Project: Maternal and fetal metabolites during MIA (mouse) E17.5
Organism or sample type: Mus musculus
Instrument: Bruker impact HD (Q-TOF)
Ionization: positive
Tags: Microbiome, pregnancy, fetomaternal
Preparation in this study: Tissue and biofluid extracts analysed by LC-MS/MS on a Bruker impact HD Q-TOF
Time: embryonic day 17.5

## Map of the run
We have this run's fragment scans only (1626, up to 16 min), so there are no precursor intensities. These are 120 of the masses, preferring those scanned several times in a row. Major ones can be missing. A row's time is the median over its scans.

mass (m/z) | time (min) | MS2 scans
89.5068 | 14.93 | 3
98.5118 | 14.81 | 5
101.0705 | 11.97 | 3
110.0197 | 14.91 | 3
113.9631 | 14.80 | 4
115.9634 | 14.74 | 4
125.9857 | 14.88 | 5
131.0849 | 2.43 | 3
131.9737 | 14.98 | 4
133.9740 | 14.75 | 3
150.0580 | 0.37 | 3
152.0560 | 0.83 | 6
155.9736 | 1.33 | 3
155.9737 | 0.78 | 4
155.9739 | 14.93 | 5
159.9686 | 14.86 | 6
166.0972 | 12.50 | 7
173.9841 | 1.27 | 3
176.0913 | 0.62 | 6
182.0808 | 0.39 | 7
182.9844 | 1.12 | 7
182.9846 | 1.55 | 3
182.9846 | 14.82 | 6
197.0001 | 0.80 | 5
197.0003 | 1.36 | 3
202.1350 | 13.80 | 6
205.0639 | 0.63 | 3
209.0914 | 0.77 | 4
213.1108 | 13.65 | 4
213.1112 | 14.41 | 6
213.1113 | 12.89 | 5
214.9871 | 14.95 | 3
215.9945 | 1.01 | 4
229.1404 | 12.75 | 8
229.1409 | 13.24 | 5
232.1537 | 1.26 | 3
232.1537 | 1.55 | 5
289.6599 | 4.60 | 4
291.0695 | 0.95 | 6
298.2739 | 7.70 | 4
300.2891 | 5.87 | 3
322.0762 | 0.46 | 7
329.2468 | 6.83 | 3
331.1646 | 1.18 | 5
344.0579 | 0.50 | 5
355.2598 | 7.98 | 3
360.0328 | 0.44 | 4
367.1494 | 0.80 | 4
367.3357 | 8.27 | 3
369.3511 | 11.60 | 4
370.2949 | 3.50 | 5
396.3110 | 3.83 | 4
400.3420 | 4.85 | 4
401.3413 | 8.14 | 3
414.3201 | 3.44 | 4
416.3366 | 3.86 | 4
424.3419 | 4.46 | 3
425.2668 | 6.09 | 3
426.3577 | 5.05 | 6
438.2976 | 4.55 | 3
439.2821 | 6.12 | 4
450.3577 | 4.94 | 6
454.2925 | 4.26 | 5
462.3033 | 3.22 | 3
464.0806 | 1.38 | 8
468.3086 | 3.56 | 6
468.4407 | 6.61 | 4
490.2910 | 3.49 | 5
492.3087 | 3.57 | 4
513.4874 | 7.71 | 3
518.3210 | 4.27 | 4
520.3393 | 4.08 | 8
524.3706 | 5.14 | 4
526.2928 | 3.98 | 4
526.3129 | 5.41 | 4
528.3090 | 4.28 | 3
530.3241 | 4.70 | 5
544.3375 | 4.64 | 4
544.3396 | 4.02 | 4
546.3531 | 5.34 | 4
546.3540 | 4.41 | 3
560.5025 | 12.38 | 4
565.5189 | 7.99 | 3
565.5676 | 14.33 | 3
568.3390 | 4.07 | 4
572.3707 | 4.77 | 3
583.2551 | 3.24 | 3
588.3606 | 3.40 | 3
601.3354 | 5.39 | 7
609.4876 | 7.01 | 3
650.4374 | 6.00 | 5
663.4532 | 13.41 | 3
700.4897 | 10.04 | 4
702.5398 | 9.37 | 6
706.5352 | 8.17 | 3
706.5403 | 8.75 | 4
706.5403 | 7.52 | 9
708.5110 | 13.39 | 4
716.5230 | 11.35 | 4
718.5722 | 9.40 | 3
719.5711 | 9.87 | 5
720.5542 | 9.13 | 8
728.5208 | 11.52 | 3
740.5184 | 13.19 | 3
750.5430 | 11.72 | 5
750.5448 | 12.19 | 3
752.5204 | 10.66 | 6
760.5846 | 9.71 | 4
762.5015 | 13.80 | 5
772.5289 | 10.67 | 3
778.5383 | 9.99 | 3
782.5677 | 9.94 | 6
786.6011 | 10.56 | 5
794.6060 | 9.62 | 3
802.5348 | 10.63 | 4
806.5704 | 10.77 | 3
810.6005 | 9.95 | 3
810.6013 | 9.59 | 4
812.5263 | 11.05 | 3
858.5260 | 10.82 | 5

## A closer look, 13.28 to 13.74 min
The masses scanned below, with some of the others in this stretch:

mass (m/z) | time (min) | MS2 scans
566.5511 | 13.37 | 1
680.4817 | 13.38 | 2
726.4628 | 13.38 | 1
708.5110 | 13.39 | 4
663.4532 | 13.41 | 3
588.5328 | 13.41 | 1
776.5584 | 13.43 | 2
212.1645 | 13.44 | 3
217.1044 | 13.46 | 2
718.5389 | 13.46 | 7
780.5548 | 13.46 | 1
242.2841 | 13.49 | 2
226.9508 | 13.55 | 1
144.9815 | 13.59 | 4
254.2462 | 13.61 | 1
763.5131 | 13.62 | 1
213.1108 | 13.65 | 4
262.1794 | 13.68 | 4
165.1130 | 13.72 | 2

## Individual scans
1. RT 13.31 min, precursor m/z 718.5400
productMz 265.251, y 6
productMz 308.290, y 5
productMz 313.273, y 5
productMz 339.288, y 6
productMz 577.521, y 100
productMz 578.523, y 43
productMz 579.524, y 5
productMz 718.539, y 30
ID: phosphatidylethanolamine; PE 34:1; C39H76NO8P; [M+H]+.
Peaks: 718.539 = C39H77NO8P+ (precursor); 577.521 = C37H69O4+; 339.288 = C21H39O3+; 313.273 = C19H37O3+; 265.251 = C18H33O+

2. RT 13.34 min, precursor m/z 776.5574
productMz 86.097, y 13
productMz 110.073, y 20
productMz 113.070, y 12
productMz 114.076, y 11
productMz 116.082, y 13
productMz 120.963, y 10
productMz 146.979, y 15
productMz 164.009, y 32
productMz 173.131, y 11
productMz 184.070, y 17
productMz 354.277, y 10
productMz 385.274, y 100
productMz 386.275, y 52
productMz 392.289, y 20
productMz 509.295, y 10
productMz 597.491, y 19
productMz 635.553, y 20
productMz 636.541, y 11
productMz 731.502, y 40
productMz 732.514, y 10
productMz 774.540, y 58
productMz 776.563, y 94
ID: Losses from the precursor: C2H7N to 731.502. Fragments with one fitting formula: 113.070 C5H9N2O+.

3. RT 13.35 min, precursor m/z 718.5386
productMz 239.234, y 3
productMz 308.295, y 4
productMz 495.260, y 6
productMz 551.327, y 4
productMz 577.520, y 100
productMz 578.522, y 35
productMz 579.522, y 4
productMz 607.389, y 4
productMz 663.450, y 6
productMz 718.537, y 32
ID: Fragments are those of a phosphatidylethanolamine. Mass fits PE 34:1, C39H76NO8P, as [M+H]+.
Peaks: 718.537 = C39H77NO8P+ (precursor); 577.520 = C37H69O4+; 308.295 = C20H38NO+

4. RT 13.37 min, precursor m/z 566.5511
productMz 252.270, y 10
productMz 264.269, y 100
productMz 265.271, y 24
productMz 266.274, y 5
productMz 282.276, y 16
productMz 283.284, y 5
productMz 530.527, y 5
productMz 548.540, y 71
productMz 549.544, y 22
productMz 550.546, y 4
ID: C36H71NO3, seen as [M+H]+: Cer 18:1;O2/18:0. (ceramide).
Peaks: 548.540 = C36H70NO2+; 530.527 = C36H68NO+; 264.269 = C18H34N+

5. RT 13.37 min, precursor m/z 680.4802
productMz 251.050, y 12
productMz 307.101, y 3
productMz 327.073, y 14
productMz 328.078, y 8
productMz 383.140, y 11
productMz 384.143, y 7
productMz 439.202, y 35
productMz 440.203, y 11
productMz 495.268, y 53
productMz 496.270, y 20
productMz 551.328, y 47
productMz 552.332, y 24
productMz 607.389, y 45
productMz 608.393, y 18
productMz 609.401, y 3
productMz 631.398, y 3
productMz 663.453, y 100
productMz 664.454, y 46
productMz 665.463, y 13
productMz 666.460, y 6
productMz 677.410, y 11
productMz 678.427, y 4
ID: [M+NH4]+ of C42H63O4P; probably Tris(2,4-di-tert-butylphenyl)phosphate, CC(C)(C)c1ccc(OP(=O)(Oc2ccc(C(C)(C)C)cc2C(C)(C)C)Oc2ccc(C(C)(C)C)cc2C(C)(C)C)c(C(C)(C)C)c1 or a near isomer. Class: Organic phosphoric acids and derivatives.
Chance of each structure for C42H63O4P [M+NH4]+: Tris(2,4-di-tert-butylphenyl)phosphate, CC(C)(C)c1ccc(OP(=O)(Oc2ccc(C(C)(C)C)cc2C(C)(C)C)Oc2ccc(C(C)(C)C)cc2C(C)(C)C)c(C(C)(C)C)c1 0.39; not listed 0.61
Peaks: 663.453 = C42H64O4P+; 607.389 = C38H56O4P+; 551.328 = C34H48O4P+; 439.202 = C26H32O4P+; 383.140 = C22H24O4P+

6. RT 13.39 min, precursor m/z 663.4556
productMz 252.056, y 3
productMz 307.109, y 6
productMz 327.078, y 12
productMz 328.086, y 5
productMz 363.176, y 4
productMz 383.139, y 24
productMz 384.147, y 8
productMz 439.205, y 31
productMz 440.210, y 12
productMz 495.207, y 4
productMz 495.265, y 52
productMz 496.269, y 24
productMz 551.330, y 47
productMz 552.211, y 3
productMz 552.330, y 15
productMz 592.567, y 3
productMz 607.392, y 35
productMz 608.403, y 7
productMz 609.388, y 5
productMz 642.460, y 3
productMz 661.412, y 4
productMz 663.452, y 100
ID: Appears at about the same time as scan 5, and the two masses fit one molecule, C42H63O4P, as [M+NH4]+ there and [M+H]+ here. [M+H]+ of C42H63O4P. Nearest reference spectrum Tris(2,4-di-tert-butylphenyl)phosphate, CC(C)(C)c1cc(C(C)(C)C)ccc1OP(=O)(Oc1ccc(C(C)(C)C)cc1C(C)(C)C)Oc1ccc(C(C)(C)C)cc1C(C)(C)C; the fit is partial, so an isomer is as likely. Belongs to Organic phosphoric acids and derivatives.
Peaks: 663.452 = C42H64O4P+ (precursor); 607.392 = C38H56O4P+; 551.330 = C34H48O4P+; 495.265 = C30H40O4P+; 384.147 = C22H25O4P+•; 383.139 = C22H24O4P+

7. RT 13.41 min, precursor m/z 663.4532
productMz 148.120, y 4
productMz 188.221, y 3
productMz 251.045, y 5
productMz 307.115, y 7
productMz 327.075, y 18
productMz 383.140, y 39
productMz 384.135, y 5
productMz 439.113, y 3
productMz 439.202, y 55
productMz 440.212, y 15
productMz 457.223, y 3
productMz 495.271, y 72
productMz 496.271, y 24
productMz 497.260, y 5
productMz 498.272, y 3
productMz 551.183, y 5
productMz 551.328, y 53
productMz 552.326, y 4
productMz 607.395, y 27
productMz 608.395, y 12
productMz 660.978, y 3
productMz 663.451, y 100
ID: Appears at about the same time as scan 5, and together they fit one molecule, C42H63O4P, as [M+NH4]+ there and [M+H]+ here. So this ion is probably C42H64O4P+.
Peaks: 663.451 = C42H64O4P+ (precursor); 608.395 = C38H57O4P+•; 551.328 = C34H48O4P+; 440.212 = C26H33O4P+•; 439.202 = C26H32O4P+; 383.140 = C22H24O4P+; 251.045 = C12H12O4P+

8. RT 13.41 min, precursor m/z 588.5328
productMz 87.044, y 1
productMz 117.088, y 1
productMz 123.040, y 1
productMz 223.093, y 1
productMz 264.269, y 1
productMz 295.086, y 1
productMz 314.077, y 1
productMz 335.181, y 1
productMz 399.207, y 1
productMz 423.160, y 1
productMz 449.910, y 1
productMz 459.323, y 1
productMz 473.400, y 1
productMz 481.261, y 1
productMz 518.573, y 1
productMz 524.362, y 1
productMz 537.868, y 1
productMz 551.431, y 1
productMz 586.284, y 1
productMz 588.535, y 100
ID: Comes out with scan 4, and the two masses fit one molecule, C36H71NO3, as [M+H]+ there and [M+Na]+ here. So this ion is probably C36H71NNaO3+.

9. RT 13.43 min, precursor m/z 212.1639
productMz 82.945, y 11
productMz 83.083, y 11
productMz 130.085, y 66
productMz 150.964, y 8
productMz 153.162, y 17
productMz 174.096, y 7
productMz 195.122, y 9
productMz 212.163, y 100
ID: Likely formula C12H21NO2 ([M+H]+, ion C12H22NO2+). A better scan would help confirm this.
Chance of each structure for C12H21NO2 [M+H]+: 1-(cyclohexylamino)cyclopentane-1-carboxylic acid, O=C(O)C1(NC2CCCCC2)CCCC1 0.13; cyclohexyl piperidine-2-carboxylate, O=C(OC1CCCCC1)C1CCCCN1 0.04; cyclohexyl piperidine-1-carboxylate, O=C(OC1CCCCC1)N1CCCCC1 0.03; not listed 0.80
Peaks: 212.163 = C12H22NO2+ (precursor); 130.085 = C6H12NO2+

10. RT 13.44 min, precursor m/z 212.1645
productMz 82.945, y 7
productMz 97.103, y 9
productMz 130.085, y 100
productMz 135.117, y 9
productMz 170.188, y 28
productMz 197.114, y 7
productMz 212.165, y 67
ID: Likely formula C12H21NO2 ([M+H]+, ion C12H22NO2+).
Chance of each structure for C12H21NO2 [M+H]+: 1-(cyclohexylamino)cyclopentane-1-carboxylic acid, O=C(O)C1(NC2CCCCC2)CCCC1 0.07; cyclohexyl piperidine-2-carboxylate, O=C(OC1CCCCC1)C1CCCCN1 0.04; cyclohexyl piperidine-1-carboxylate, O=C(OC1CCCCC1)N1CCCCC1 0.04; not listed 0.85
Peaks: 212.165 = C12H22NO2+ (precursor); 135.117 = C10H15+; 130.085 = C6H12NO2+

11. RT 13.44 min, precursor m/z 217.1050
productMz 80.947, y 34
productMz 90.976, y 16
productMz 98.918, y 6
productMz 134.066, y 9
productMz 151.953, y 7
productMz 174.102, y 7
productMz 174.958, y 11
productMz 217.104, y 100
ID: Likely inorganic or metal-containing ion. A better scan would help confirm this.

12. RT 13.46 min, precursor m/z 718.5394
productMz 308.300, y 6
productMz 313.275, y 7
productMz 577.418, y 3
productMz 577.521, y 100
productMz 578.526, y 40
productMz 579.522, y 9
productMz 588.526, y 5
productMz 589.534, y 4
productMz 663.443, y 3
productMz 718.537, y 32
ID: phosphatidylethanolamine; PE 34:1; C39H76NO8P; [M+H]+.
Peaks: 718.537 = C39H77NO8P+ (precursor); 313.275 = C19H37O3+

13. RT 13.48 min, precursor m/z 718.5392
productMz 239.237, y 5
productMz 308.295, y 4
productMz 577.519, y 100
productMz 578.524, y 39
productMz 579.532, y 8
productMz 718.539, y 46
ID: Lipid: PE 34:1 (C39H76NO8P, [M+H]+).
Peaks: 718.539 = C39H77NO8P+ (precursor); 579.532 = C37H71O4+; 577.519 = C37H69O4+; 239.237 = C16H31O+

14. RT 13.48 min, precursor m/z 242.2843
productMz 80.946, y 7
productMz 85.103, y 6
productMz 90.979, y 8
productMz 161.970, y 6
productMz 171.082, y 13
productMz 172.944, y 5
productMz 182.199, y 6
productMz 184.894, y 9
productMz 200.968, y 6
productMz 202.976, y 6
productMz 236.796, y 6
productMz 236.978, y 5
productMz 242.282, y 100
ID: Ion formula probably C16H36N+.

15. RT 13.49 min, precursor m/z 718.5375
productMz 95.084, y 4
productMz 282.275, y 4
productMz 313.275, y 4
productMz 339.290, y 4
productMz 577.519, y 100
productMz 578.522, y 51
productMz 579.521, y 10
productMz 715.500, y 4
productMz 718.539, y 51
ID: Level 3: PE 34:1 | C39H76NO8P | [M+H]+. Only the total of carbons and double bonds is known.
Peaks: 718.539 = C39H77NO8P+ (precursor); 577.519 = C37H69O4+; 339.290 = C21H39O3+

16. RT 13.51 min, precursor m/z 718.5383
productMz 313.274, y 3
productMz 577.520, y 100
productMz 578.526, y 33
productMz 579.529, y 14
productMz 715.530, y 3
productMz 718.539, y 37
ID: Fragments are those of a phosphatidylethanolamine. Mass fits PE 34:1, C39H76NO8P, as [M+H]+.
Peaks: 718.539 = C39H77NO8P+ (precursor); 577.520 = C37H69O4+

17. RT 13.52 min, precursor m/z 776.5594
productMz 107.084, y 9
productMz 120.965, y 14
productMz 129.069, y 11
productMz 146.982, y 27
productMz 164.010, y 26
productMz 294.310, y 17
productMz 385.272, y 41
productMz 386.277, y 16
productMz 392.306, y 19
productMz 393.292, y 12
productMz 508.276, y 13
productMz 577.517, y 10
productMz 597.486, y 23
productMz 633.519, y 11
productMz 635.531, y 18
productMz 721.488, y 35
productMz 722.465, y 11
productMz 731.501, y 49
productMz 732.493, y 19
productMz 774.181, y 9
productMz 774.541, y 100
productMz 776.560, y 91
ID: Ion formula probably C45H79NO7P+.

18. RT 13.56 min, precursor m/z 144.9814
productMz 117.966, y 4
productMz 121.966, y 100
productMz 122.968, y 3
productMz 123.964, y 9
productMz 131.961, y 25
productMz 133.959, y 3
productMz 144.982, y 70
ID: Likely inorganic or metal-containing ion.

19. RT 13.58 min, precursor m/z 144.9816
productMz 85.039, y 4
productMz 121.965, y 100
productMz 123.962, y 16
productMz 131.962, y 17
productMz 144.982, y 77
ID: Likely inorganic or metal-containing ion.

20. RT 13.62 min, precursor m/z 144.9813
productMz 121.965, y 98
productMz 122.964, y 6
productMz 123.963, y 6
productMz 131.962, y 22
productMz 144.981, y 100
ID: Likely inorganic or metal-containing ion.

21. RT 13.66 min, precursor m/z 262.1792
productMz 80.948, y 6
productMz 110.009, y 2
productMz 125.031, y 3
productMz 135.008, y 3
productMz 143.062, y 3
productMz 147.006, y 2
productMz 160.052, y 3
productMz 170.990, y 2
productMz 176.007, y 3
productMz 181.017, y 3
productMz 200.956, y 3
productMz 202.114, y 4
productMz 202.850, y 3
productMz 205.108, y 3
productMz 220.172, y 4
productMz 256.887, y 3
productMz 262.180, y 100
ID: Ion formula probably C16H24NO2+. A better scan would help confirm this.

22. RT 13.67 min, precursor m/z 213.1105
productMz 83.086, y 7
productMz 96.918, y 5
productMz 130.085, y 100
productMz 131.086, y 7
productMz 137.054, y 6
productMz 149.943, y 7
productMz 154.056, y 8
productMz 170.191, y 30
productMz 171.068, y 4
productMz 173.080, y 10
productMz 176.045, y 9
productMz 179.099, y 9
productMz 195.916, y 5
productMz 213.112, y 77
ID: Fragments with one fitting formula: 83.086 C6H11+.

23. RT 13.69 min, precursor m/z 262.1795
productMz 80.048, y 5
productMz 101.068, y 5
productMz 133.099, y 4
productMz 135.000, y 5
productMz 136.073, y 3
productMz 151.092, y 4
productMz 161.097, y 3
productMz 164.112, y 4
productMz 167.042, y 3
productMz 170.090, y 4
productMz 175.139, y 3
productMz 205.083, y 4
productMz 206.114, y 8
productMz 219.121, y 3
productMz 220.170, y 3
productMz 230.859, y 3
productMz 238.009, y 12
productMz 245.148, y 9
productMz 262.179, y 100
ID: Ion formula probably C16H24NO2+.

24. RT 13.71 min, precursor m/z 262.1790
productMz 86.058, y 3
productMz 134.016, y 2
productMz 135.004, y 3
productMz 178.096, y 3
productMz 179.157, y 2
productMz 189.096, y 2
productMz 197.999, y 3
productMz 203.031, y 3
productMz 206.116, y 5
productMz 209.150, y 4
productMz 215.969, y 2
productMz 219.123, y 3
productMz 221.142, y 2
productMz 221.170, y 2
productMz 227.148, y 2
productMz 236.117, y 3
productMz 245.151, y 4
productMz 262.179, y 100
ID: Ion formula probably C16H24NO2+. A better scan would help confirm this.

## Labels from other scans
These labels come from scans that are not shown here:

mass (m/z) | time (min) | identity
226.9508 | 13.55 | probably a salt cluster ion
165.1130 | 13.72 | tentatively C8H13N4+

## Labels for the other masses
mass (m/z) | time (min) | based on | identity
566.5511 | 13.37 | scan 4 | putatively Cer 18:1;O2/18:0, C36H71NO3 [M+H]+
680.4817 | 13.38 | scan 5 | likely Tris(2,4-di-tert-butylphenyl)phosphate or an isomer, C42H63O4P [M+NH4]+, usually a lab contaminant
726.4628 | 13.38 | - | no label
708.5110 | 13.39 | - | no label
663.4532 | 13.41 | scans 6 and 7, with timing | probably [M+H]+ of the molecule that gives 680.4817 (likely Tris(2,4-di-tert-butylphenyl)phosphate or an isomer), usually a lab contaminant
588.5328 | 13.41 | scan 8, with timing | probably [M+Na]+ of the molecule that gives 566.5511 (putatively Cer 18:1;O2/18:0)
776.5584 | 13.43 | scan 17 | tentatively C45H79NO7P+
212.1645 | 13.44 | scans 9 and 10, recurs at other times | probably C12H21NO2 [M+H]+ (perhaps background, or a peak's tail)
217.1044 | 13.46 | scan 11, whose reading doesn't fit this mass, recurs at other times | no label (perhaps background, or a peak's tail)
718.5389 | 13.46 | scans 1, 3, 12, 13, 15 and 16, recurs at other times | PE 34:1, C39H76NO8P [M+H]+ (perhaps background, or a peak's tail)
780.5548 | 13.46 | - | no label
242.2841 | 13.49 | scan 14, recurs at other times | tentatively C16H36N+ (perhaps background, or a peak's tail)
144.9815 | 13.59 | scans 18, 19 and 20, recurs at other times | probably an inorganic or metal-containing ion (perhaps background, or a peak's tail)
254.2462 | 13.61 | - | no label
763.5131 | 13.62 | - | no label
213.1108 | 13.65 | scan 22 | no label
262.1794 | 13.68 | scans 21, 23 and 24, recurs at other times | tentatively C16H24NO2+ (perhaps background, or a peak's tail)

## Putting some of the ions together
- At 13.37 min, 2 masses probably come from one molecule, putatively Cer 18:1;O2/18:0 (C36H71NO3): 566.5511 [M+H]+ and 588.5328 [M+Na]+.
- At 13.38 min, 2 masses probably come from one molecule, likely Tris(2,4-di-tert-butylphenyl)phosphate or an isomer (C42H63O4P), usually a lab contaminant: 680.4817 [M+NH4]+ and 663.4532 [M+H]+.